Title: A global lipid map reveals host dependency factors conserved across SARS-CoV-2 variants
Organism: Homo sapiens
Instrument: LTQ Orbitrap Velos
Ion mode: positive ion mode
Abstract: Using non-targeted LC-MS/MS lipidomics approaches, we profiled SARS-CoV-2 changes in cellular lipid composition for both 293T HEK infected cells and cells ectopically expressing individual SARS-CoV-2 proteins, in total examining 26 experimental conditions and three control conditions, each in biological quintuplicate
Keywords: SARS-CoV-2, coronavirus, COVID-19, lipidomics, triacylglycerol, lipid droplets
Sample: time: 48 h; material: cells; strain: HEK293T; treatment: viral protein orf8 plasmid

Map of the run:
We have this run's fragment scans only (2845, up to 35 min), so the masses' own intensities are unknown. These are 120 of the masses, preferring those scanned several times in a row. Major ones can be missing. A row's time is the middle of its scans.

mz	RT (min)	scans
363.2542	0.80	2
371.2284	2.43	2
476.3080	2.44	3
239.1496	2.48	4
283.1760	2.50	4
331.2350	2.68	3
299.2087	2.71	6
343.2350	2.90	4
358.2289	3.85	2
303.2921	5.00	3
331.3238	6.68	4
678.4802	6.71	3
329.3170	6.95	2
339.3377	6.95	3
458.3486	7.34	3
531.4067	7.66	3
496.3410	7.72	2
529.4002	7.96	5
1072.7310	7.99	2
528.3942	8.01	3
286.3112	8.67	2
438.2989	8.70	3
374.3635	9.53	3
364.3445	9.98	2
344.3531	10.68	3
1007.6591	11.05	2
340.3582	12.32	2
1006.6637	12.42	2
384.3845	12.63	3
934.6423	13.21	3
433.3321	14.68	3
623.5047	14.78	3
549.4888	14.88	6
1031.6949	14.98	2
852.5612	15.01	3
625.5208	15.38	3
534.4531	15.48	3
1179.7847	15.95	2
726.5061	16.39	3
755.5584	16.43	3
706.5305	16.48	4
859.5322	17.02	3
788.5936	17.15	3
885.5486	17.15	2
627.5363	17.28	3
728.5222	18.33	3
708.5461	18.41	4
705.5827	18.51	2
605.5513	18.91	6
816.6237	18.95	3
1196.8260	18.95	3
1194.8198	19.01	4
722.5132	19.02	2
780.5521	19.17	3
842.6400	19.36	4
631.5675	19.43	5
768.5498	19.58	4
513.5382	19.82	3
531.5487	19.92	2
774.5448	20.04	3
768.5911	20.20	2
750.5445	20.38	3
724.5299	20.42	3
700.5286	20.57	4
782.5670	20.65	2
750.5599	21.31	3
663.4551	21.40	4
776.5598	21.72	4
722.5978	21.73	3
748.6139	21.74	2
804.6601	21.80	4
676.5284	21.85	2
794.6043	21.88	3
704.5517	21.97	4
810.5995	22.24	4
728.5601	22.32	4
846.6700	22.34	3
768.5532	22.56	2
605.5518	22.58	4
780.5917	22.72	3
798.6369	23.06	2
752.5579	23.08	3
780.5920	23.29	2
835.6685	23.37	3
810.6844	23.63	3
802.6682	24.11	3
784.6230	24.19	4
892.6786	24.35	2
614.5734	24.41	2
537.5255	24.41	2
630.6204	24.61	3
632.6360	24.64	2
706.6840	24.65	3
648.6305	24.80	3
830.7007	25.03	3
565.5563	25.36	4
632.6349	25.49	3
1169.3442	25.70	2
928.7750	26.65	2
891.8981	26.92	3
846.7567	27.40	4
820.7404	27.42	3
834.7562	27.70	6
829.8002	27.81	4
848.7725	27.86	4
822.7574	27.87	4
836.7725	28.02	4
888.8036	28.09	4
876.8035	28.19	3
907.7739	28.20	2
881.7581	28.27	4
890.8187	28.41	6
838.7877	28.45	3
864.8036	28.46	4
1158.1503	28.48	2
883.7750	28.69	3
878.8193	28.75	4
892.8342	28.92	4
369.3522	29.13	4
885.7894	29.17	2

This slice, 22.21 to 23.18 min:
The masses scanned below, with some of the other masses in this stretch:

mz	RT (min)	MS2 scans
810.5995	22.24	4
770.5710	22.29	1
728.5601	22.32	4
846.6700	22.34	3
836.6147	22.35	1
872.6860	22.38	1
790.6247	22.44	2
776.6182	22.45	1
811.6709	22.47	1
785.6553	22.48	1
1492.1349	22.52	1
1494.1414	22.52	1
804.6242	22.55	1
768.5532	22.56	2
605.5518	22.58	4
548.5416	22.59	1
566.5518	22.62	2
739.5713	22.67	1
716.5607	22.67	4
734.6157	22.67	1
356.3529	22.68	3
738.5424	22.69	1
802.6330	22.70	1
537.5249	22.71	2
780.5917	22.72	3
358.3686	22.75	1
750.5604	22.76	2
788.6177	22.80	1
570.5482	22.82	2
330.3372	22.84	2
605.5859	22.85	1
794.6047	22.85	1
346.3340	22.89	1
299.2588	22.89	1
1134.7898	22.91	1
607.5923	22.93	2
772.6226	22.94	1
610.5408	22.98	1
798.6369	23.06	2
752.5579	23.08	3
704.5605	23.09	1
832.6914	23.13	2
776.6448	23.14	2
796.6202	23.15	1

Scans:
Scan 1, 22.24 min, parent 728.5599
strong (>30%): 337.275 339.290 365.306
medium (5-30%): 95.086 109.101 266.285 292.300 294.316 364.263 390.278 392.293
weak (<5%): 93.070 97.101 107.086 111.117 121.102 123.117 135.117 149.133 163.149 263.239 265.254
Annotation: Ion C41H79NO7P+, likely [M+H]+ of C41H78NO7P; structure open.
Fragment ions: 392.293 = C20H43NO4P+; 390.278 = C20H41NO4P+; 365.306 = C23H41O3+; 364.263 = C18H39NO4P+; 339.290 = C21H39O3+; 337.275 = C21H37O3+; 294.316 = C20H40N+; 292.300 = C20H38N+; 266.285 = C18H36N+; 121.102 = C9H13+; 109.101 = C8H13+; 97.101 = C7H13+; 95.086 = C7H11+

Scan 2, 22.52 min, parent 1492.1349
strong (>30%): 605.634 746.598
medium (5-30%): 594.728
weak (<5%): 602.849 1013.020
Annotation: Tentative composition C82H161N2O16P2+. This ion alone may not settle the call. Some main peaks are unassigned, so the spectrum may be mixed.

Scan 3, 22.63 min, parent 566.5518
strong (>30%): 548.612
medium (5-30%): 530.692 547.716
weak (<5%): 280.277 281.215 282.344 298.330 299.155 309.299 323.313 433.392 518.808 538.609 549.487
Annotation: Ion formula C36H72NO3+; adduct and structure open. A better scan would help confirm this. Some main peaks are unassigned, so the spectrum may be mixed.

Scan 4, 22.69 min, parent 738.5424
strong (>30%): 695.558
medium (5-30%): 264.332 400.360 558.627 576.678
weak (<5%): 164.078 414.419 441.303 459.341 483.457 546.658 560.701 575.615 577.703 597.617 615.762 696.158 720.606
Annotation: Ion formula C40H78NNaO7P+; adduct and structure open. A better scan would help confirm this. Some main peaks are unassigned, so the spectrum may be mixed.

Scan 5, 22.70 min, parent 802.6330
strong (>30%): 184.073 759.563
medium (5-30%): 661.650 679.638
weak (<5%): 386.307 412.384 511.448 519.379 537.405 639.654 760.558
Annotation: PC 37:1, C45H88NO8P, [M+H]+; phosphatidylcholine by its class-specific fragments. Only the total of carbons and double bonds is known.
Fragment ions: 661.650 = C44H85O3+; 386.307 = C25H40NO2+; 184.073 = C5H15NO4P+

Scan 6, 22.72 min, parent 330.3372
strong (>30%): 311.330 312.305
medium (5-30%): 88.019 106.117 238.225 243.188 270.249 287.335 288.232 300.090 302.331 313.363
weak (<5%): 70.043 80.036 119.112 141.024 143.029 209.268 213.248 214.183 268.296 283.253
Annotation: Ion formula C20H44NO2+; adduct and structure open. Some main peaks are unassigned, so the spectrum may be mixed.

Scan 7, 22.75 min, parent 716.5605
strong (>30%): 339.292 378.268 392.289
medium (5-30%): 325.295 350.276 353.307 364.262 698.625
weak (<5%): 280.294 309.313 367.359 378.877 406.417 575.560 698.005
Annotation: Ion formula C40H79NO7P+; adduct and structure open. A better scan would help confirm this.
Fragment ions: 364.262 = C18H39NO4P+; 339.292 = C24H37N+•

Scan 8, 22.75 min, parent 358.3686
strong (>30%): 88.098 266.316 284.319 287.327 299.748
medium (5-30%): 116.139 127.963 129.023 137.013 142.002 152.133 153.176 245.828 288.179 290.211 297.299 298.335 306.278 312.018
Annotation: Tentative composition C22H48NO2+. Some main peaks are unassigned, so the spectrum may be mixed.

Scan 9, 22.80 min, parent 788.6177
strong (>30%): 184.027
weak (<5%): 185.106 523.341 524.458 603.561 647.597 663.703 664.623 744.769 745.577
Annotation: Tentative composition C44H87NO8P+. A better scan would help confirm this.

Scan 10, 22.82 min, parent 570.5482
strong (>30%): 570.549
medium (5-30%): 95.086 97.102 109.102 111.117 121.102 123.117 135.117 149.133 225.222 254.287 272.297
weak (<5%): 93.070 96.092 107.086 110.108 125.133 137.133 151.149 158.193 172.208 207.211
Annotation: By mass alone: 151.149 C11H19+, 149.133 C11H17+, 137.133 C10H17+, 135.117 C10H15+, 125.133 C9H17+, 123.117 C9H15+, 121.102 C9H13+, 111.117 C8H15+, 109.102 C8H13+, 107.086 C8H11+, 97.102 C7H13+, 95.086 C7H11+, 93.070 C7H9+.

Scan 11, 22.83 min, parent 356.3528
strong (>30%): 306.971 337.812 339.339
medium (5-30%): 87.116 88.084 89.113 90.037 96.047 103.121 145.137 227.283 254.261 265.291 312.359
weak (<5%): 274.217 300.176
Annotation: Ion formula C22H46NO2+; adduct and structure open.

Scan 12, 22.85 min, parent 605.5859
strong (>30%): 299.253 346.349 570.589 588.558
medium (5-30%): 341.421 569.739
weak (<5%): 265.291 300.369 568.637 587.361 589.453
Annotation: Likely inorganic or metal-containing ion. A better scan would help confirm this.

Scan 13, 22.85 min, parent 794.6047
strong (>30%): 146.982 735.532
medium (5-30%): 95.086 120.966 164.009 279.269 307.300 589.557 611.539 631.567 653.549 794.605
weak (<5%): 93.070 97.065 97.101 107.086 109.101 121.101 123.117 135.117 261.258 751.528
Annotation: Tentatively the lipid PC O-36:2 (C44H86NO7P, [M+Na]+).
Fragment ions: 794.605 = C44H86NNaO7P+ (precursor); 735.532 = C41H77NaO7P+ loss of C3H9N; 611.539 = C39H72NaO3+; 589.557 = C39H73O3+; 307.300 = C21H39O+; 279.269 = C19H35O+; 164.009 = C2H8NNaO4P+; 146.982 = C2H5NaO4P+; 135.117 = C10H15+; 121.101 = C9H13+; 95.086 = C7H11+

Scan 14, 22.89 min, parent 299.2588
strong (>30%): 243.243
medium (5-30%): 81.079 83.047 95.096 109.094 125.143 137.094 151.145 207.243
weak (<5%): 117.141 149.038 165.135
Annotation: Tentative composition C18H35O3+. A better scan would help confirm this. Some main peaks are unassigned, so the spectrum may be mixed.

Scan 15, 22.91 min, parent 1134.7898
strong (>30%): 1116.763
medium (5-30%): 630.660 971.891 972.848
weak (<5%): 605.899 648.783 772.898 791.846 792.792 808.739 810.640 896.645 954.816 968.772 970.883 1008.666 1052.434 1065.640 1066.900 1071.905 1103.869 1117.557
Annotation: Tentative composition C60H112NO18+. A better scan would help confirm this.

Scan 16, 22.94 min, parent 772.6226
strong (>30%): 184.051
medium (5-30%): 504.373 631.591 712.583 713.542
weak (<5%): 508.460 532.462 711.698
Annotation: Likely the lipid PC O-36:2 (C44H86NO7P, [M+H]+).

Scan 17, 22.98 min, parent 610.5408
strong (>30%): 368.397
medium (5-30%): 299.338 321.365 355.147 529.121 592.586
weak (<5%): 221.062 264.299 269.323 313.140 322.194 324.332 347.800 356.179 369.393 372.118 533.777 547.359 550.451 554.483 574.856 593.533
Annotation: Ion formula C37H72NO5+; adduct and structure open. A better scan would help confirm this.

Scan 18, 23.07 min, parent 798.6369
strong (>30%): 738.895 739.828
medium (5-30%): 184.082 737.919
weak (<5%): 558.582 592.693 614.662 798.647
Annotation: Tentative composition C46H89NO7P+. A better scan would help confirm this. Some main peaks are unassigned, so the spectrum may be mixed.

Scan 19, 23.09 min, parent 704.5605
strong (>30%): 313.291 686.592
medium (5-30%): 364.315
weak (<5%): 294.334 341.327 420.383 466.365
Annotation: Tentative composition C39H79NO7P+.

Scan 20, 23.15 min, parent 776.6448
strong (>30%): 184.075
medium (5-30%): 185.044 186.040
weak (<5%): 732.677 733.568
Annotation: Tentatively the lipid PC O-36:1 (C44H88NO7P, [M+H]+). The selected precursor is its M+2 isotope peak.

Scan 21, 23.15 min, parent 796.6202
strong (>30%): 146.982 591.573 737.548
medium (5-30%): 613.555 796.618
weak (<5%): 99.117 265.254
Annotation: Tentative composition C44H88NNaO7P+.
Fragment ions: 796.618 = C44H88NNaO7P+ (precursor); 737.548 = C41H79NaO7P+ loss of C3H9N; 591.573 = C39H75O3+; 146.982 = C2H5NaO4P+

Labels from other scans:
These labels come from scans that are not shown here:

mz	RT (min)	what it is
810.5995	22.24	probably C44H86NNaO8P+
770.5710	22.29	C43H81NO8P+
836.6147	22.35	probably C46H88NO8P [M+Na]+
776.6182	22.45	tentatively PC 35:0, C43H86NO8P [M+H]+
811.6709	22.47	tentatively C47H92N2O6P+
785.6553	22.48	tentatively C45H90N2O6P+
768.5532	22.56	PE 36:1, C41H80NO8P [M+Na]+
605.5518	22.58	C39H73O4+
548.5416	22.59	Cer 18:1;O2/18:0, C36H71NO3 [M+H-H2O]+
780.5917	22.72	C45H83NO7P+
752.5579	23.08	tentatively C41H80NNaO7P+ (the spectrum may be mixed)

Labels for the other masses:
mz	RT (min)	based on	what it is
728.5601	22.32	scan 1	probably C41H78NO7P [M+H]+
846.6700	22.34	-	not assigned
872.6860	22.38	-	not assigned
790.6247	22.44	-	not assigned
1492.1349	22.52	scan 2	tentatively C82H161N2O16P2+ (the spectrum may be mixed)
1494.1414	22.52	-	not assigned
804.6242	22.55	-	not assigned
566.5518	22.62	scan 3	probably C36H72NO3+ (the spectrum may be mixed)
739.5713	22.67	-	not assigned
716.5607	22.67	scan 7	probably C40H79NO7P+
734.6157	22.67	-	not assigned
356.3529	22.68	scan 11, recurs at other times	probably C22H46NO2+ (perhaps background, or a peak's tail)
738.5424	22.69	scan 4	probably C40H78NNaO7P+ (the spectrum may be mixed)
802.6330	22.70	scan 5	PC 37:1, C45H88NO8P [M+H]+
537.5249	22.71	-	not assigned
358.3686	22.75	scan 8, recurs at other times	tentatively C22H48NO2+ (the spectrum may be mixed) (perhaps background, or a peak's tail)
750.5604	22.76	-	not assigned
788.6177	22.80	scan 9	tentatively C44H87NO8P+
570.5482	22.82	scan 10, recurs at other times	not assigned (perhaps background, or a peak's tail)
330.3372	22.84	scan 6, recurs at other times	probably C20H44NO2+ (the spectrum may be mixed) (perhaps background, or a peak's tail)
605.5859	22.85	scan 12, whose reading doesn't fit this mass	not assigned
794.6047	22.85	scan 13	tentatively PC O-36:2, C44H86NO7P [M+Na]+
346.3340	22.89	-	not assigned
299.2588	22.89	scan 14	tentatively C18H35O3+ (the spectrum may be mixed)
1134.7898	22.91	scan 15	tentatively C60H112NO18+
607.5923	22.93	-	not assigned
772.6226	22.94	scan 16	likely PC O-36:2, C44H86NO7P [M+H]+
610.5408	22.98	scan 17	probably C37H72NO5+
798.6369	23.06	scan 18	tentatively C46H89NO7P+ (the spectrum may be mixed)
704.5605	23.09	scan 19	tentatively C39H79NO7P+
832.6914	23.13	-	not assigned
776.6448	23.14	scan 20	perhaps an isotope peak of C44H89NO7P+
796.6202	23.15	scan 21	tentatively C44H88NNaO7P+